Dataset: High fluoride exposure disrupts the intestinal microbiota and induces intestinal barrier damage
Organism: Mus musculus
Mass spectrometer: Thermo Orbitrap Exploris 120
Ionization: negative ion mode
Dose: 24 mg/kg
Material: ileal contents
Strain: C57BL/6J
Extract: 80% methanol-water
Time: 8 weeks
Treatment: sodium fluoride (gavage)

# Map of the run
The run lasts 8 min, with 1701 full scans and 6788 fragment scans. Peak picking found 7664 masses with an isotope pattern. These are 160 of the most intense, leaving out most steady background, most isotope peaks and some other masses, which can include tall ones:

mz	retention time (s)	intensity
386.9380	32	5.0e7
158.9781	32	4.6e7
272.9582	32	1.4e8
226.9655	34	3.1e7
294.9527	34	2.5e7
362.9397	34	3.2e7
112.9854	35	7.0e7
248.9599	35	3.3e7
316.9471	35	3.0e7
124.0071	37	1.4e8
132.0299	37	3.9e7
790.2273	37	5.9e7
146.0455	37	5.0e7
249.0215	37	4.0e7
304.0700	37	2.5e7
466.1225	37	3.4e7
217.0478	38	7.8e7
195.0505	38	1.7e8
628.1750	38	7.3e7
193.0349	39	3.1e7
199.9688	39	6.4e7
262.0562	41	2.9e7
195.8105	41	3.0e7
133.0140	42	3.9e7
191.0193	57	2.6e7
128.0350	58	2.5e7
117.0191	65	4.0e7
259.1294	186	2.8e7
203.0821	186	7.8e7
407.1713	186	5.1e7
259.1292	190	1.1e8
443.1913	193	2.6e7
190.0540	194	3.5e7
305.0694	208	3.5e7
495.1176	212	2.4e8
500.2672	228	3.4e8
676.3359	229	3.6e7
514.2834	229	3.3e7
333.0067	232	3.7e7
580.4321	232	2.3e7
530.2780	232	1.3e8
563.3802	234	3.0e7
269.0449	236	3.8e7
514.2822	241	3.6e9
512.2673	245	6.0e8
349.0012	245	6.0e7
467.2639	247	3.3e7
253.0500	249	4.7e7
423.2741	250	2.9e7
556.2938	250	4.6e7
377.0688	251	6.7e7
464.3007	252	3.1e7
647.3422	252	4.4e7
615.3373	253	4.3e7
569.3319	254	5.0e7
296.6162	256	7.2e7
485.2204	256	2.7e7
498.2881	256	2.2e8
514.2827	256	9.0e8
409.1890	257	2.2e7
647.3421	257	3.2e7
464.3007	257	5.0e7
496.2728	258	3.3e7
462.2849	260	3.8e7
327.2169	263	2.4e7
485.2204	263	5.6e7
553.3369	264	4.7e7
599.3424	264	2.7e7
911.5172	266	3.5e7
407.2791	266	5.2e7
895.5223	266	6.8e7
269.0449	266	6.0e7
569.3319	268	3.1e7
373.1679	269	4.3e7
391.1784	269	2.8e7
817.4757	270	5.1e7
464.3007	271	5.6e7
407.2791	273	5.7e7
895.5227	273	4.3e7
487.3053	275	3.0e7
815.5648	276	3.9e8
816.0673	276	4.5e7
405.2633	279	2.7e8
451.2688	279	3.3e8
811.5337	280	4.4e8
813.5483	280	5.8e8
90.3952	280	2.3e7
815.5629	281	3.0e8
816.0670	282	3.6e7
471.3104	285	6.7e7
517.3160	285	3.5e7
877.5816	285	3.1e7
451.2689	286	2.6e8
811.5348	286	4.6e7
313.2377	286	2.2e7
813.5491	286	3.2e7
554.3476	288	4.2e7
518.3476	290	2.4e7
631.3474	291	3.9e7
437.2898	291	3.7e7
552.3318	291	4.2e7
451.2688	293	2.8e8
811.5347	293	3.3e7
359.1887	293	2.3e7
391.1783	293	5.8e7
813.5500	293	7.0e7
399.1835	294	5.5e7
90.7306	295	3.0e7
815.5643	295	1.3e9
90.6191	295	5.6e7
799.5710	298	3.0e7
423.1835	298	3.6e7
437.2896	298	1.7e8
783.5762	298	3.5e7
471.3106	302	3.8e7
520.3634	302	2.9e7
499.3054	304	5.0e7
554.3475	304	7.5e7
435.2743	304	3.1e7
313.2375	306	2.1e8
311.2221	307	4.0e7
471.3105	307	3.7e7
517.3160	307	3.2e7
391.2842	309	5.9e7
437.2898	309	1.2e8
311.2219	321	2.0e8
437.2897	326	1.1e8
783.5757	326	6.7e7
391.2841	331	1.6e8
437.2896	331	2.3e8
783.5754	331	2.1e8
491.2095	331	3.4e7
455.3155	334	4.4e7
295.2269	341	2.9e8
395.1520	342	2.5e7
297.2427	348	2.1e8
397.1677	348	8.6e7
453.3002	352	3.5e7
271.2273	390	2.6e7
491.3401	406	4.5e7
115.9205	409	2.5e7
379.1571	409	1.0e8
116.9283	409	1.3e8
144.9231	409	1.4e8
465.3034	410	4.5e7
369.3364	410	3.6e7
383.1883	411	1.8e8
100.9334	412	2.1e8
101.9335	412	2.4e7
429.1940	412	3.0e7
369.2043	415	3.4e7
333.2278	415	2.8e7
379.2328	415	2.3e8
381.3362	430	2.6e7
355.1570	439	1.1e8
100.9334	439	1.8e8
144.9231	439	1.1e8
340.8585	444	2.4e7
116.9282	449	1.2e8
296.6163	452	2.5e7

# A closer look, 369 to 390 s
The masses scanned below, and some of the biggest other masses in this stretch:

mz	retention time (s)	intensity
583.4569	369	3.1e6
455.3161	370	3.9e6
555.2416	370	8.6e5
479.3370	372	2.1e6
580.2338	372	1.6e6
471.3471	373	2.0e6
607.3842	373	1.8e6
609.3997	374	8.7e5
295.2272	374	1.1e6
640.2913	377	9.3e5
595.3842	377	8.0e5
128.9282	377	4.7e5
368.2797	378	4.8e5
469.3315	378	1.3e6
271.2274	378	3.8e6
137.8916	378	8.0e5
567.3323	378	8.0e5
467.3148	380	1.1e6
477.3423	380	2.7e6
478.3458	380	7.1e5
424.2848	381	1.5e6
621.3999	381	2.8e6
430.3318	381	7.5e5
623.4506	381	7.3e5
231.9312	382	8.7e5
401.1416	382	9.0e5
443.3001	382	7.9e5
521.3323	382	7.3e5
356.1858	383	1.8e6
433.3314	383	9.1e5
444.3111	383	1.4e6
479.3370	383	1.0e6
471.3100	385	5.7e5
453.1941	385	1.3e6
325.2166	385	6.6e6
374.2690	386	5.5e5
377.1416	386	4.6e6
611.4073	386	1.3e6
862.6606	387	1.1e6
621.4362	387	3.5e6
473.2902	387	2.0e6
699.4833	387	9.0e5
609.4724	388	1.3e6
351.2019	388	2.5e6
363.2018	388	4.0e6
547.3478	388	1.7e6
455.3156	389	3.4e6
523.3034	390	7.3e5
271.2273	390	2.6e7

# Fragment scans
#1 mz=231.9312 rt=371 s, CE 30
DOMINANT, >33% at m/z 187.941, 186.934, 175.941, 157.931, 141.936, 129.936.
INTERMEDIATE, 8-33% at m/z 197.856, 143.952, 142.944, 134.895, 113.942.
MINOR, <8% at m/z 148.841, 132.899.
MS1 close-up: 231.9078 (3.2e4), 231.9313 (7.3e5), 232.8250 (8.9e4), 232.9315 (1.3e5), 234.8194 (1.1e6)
Likely inorganic or metal-containing ion. Estimated probability 0.80.

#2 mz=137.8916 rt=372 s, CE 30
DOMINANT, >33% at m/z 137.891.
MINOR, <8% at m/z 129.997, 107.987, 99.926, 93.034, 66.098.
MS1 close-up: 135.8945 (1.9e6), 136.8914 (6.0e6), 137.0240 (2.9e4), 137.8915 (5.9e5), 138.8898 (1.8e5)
Likely inorganic or metal-containing ion. This scan alone may not settle the call. Estimated probability 0.78.

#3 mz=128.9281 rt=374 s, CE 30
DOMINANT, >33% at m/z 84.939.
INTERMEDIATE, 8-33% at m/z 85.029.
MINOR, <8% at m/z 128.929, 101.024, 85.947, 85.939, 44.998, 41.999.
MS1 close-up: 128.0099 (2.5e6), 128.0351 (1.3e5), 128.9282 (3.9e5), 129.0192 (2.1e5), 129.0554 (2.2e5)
Likely inorganic or metal-containing ion. Estimated probability 0.80. The spectrum may be mixed.

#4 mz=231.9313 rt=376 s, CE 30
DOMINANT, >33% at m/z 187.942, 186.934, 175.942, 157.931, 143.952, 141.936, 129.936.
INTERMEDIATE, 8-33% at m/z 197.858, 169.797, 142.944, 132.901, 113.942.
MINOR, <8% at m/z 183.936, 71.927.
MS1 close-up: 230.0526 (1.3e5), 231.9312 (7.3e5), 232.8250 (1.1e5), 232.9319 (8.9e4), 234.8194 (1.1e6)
Likely inorganic or metal-containing ion. Estimated probability 0.80.

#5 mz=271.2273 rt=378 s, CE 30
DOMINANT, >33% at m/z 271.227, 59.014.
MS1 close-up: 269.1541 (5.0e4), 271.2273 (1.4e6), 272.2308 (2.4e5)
Ion formula C16H31O3-; adduct and structure open. Estimated probability 1.00. Likely class: Fatty Acyls.
Assigned peaks: 271.227 C16H31O3- precursor; 59.014 C2H3O2-

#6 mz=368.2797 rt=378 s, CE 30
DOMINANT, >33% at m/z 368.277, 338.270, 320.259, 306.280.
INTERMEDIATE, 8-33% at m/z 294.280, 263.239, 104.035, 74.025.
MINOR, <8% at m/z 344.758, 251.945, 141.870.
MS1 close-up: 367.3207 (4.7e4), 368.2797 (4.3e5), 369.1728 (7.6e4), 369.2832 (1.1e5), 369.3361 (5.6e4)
Ion C21H38NO4-, likely [M-H]- of C21H39NO4; structure open. Estimated probability 1.00. Likely class: Carboxylic acids and derivatives.
Assigned peaks: 368.277 C21H38NO4- precursor; 338.270 C20H36NO3- loss of CH2O; 320.259 C20H34NO2- loss of CH4O2; 306.280 C20H36NO- loss of CH2O3; 294.280 C19H36NO- loss of C2H2O3; 104.035 C3H6NO3-; 74.025 C2H4NO2-

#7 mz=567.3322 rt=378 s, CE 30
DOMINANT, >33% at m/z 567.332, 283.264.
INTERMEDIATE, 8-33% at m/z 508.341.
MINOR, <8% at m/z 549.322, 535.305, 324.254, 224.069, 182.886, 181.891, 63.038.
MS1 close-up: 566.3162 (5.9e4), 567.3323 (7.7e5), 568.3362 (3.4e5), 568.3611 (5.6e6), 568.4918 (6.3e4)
Mass differences fit CH4O to 535.305. Tentative formulas, best first: C26H53N2O7P2- 0.22. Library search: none.

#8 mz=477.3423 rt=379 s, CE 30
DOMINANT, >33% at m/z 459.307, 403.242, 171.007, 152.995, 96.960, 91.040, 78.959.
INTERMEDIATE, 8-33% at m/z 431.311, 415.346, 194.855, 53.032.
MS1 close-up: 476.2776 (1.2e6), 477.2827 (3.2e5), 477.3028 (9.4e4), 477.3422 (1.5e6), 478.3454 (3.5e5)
Tentative composition C25H49O8-. This scan alone may not settle the call.

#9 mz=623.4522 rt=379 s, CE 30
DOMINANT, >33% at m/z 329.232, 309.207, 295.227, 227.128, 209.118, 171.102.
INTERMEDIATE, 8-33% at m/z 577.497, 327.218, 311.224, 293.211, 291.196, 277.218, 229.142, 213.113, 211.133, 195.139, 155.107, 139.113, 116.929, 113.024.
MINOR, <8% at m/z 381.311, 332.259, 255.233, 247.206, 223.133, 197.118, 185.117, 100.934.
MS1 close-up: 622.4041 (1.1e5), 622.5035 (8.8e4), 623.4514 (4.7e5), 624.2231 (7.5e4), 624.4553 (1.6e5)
By mass alone: 171.102 C9H15O3-, 155.107 C9H15O2-, 139.113 C9H15O-, 113.024 C5H5O3-. Possible markers: 113.024 (hexuronic acid or hexose fragment). Tentative formulas, best first: C37H59N4O4- 0.11. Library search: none.

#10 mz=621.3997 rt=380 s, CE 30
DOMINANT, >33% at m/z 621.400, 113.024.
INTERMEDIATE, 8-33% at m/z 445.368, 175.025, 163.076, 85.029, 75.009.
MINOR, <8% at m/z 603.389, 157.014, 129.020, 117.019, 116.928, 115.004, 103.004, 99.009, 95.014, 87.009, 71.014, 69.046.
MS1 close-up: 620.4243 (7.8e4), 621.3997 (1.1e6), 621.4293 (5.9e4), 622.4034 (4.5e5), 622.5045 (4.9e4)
Ion formula C35H57O9-; adduct and structure open. Estimated probability 1.00.
Assigned peaks: 621.400 C35H57O9- precursor; 603.389 C35H55O8- loss of H2O; 445.368 C29H49O3-; 175.025 C6H7O6-; 163.076 C10H11O2-; 157.014 C6H5O5-; 129.020 C5H5O4-; 117.019 C4H5O4-; 115.004 C4H3O4-; 113.024 C5H5O3-; 103.004 C3H3O4-; 99.009 C4H3O3-; 95.014 C5H3O2-; 87.009 C3H3O3-; 85.029 C4H5O2-; 75.009 C2H3O3-; 71.014 C3H3O2-

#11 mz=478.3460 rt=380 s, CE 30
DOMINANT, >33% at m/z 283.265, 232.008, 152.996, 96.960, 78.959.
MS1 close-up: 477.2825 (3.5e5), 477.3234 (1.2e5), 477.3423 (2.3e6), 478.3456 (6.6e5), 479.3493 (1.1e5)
Tentative composition C25H49O8-. The selected precursor is its M+1 isotope peak.

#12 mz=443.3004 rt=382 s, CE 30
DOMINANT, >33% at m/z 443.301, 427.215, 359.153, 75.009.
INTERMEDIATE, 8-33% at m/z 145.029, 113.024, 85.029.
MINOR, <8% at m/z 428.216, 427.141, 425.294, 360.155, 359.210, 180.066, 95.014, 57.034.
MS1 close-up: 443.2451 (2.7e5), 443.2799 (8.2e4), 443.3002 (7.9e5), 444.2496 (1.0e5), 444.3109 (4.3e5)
By mass alone: 113.024 C5H5O3-, 85.029 C4H5O2-, 75.009 C2H3O3-. Possible markers: 113.024 (hexuronic acid or hexose fragment). No formula scored well. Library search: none.

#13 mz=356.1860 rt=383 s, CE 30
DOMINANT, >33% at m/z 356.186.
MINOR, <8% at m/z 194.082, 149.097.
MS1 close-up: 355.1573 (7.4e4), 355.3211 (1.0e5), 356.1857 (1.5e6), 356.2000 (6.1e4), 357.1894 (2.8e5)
Ion C21H26NO4-, likely [M-H]- of C21H27NO4; structure open. Estimated probability 0.99.
Assigned peaks: 356.186 C21H26NO4- precursor; 194.082 C10H12NO3-; 149.097 C10H13O-

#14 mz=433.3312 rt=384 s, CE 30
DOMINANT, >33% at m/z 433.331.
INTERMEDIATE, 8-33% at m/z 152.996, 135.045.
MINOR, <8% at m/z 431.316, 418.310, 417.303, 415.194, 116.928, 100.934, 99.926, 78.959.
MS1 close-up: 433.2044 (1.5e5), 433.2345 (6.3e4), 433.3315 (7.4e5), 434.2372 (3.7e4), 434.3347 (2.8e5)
Ion C27H45O4-, likely [M-H]- of C27H46O4; structure open. Another ion of the same compound would help confirm this. Estimated probability 0.74.
Assigned peaks: 433.331 C27H45O4- precursor; 135.045 C8H7O2-

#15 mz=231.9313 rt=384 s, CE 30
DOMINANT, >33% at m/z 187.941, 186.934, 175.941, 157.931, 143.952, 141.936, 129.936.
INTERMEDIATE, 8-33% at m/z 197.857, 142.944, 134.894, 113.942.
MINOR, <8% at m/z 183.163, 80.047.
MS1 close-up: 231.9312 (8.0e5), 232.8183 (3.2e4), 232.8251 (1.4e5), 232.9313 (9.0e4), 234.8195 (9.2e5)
Likely inorganic or metal-containing ion. Estimated probability 0.80.

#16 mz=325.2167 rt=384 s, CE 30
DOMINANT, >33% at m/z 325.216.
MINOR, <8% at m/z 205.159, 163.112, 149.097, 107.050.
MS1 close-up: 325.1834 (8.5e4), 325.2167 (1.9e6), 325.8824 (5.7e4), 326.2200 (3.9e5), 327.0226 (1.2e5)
Ion C22H29O2-, likely [M-H]- of C22H30O2; structure open. Estimated probability 1.00.
Assigned peaks: 325.216 C22H29O2- precursor; 205.159 C14H21O-; 163.112 C11H15O-; 149.097 C10H13O-; 107.050 C7H7O-
Chance of each structure for C22H30O2 [M-H]-: Cc1cc(Cc2cc(C)cc(C(C)(C)C)c2O)c(O)c(C(C)C)c1 15%; 2,4-ditert-butyl-6-[(2-hydroxy-5-methylphenyl)methyl]phenol, Cc1ccc(O)c(Cc2cc(C(C)(C)C)cc(C(C)(C)C)c2O)c1 6%; 2,6-ditert-butyl-4-[(2-hydroxy-5-methylphenyl)methyl]phenol, Cc1ccc(O)c(Cc2cc(C(C)(C)C)c(O)c(C(C)(C)C)c2)c1 3%; something else 76%

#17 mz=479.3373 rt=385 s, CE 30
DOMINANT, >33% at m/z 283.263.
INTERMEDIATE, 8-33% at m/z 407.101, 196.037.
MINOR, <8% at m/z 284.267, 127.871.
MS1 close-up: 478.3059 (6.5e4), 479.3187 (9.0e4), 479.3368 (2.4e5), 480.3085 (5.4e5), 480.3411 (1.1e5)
Tentative composition C28H47O6-. This scan alone may not settle the call. Estimated probability 0.81.
Assigned peaks: 283.263 C18H35O2-; 196.037 C9H8O5-•

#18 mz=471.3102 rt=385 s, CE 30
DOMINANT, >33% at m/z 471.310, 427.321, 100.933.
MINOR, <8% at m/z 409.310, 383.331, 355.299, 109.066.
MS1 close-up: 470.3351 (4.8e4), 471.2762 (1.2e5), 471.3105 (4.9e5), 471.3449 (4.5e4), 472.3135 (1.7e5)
Ion C29H43O5-, likely [M-H]- of C29H44O5; structure open. Estimated probability 0.98.
Assigned peaks: 471.310 C29H43O5- precursor; 427.321 C28H43O3- loss of CO2; 409.310 C28H41O2- loss of CH2O3; 383.331 C27H43O- loss of C2O4; 355.299 C25H39O-; 109.066 C7H9O-

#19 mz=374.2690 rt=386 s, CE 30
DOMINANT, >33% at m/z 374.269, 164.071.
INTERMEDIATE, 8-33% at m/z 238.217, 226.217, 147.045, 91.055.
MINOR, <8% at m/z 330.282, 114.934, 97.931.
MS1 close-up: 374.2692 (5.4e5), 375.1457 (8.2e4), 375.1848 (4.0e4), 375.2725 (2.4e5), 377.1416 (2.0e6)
[M-H]- of C23H37NO3: N-Tetradecanoylphenylalanine, CCCCCCCCCCCCCC(=O)NC(Cc1ccccc1)C(=O)O, or an isomer much like it. Estimated probability 0.92. Likely class: Carboxylic acids and derivatives.
Assigned peaks: 374.269 C23H36NO3- precursor; 238.217 C15H28NO-; 226.217 C14H28NO-; 164.071 C9H10NO2-; 147.045 C9H7O2-; 91.055 C7H7-
Chance of each structure for C23H37NO3 [M-H]-: N-Tetradecanoylphenylalanine, CCCCCCCCCCCCCC(=O)NC(Cc1ccccc1)C(=O)O 47%; something else 53%

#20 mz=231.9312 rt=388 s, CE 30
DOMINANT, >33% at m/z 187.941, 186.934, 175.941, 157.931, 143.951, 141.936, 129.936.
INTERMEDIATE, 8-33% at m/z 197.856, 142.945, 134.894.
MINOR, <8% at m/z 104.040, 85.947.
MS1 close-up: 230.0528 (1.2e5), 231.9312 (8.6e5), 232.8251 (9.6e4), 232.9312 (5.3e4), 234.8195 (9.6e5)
Likely inorganic or metal-containing ion. Estimated probability 0.80.

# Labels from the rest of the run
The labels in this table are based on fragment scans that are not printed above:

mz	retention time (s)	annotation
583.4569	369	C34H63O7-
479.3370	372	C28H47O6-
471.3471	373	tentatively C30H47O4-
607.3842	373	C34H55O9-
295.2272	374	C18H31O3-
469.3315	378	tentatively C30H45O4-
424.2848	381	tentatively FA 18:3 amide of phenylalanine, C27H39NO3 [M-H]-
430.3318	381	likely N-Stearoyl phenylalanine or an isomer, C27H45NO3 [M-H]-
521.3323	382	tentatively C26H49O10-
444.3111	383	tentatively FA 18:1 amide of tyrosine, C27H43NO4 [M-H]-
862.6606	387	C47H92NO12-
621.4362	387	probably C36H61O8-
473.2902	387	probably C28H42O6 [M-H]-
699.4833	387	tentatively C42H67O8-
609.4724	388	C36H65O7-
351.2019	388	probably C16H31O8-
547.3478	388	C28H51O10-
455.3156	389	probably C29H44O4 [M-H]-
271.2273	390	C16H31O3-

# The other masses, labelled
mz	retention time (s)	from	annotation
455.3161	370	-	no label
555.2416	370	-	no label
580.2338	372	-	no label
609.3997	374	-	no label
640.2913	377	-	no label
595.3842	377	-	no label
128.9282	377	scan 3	probably an inorganic or metal-containing ion
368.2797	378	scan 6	probably C21H39NO4 [M-H]-
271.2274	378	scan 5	C16H31O3-
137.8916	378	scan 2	probably an inorganic or metal-containing ion
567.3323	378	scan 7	no label
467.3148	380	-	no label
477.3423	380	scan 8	tentatively C25H49O8-
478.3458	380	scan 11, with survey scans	probably an isotope peak of 477.3423
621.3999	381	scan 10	C35H57O9-
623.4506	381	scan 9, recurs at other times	no label (perhaps background, or a peak's tail)
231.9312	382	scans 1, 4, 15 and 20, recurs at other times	probably an inorganic or metal-containing ion (perhaps background, or a peak's tail)
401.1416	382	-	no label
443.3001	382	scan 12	no label
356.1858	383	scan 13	probably C21H27NO4 [M-H]-
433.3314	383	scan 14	probably C27H46O4 [M-H]-
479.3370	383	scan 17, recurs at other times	tentatively C28H47O6- (perhaps background, or a peak's tail)
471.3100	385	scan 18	probably C29H44O5 [M-H]-
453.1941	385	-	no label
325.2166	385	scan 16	probably C22H30O2 [M-H]-
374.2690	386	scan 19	N-Tetradecanoylphenylalanine or an isomer, C23H37NO3 [M-H]-
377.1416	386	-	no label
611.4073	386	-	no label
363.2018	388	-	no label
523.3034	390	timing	probably [M-H+HCOONa]- of the molecule that gives 455.3156 (C29H44O4)

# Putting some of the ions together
- At 389 s, 2 masses probably come from one molecule, C29H44O4: 455.3156 [M-H]- and 523.3034 [M-H+HCOONa]-.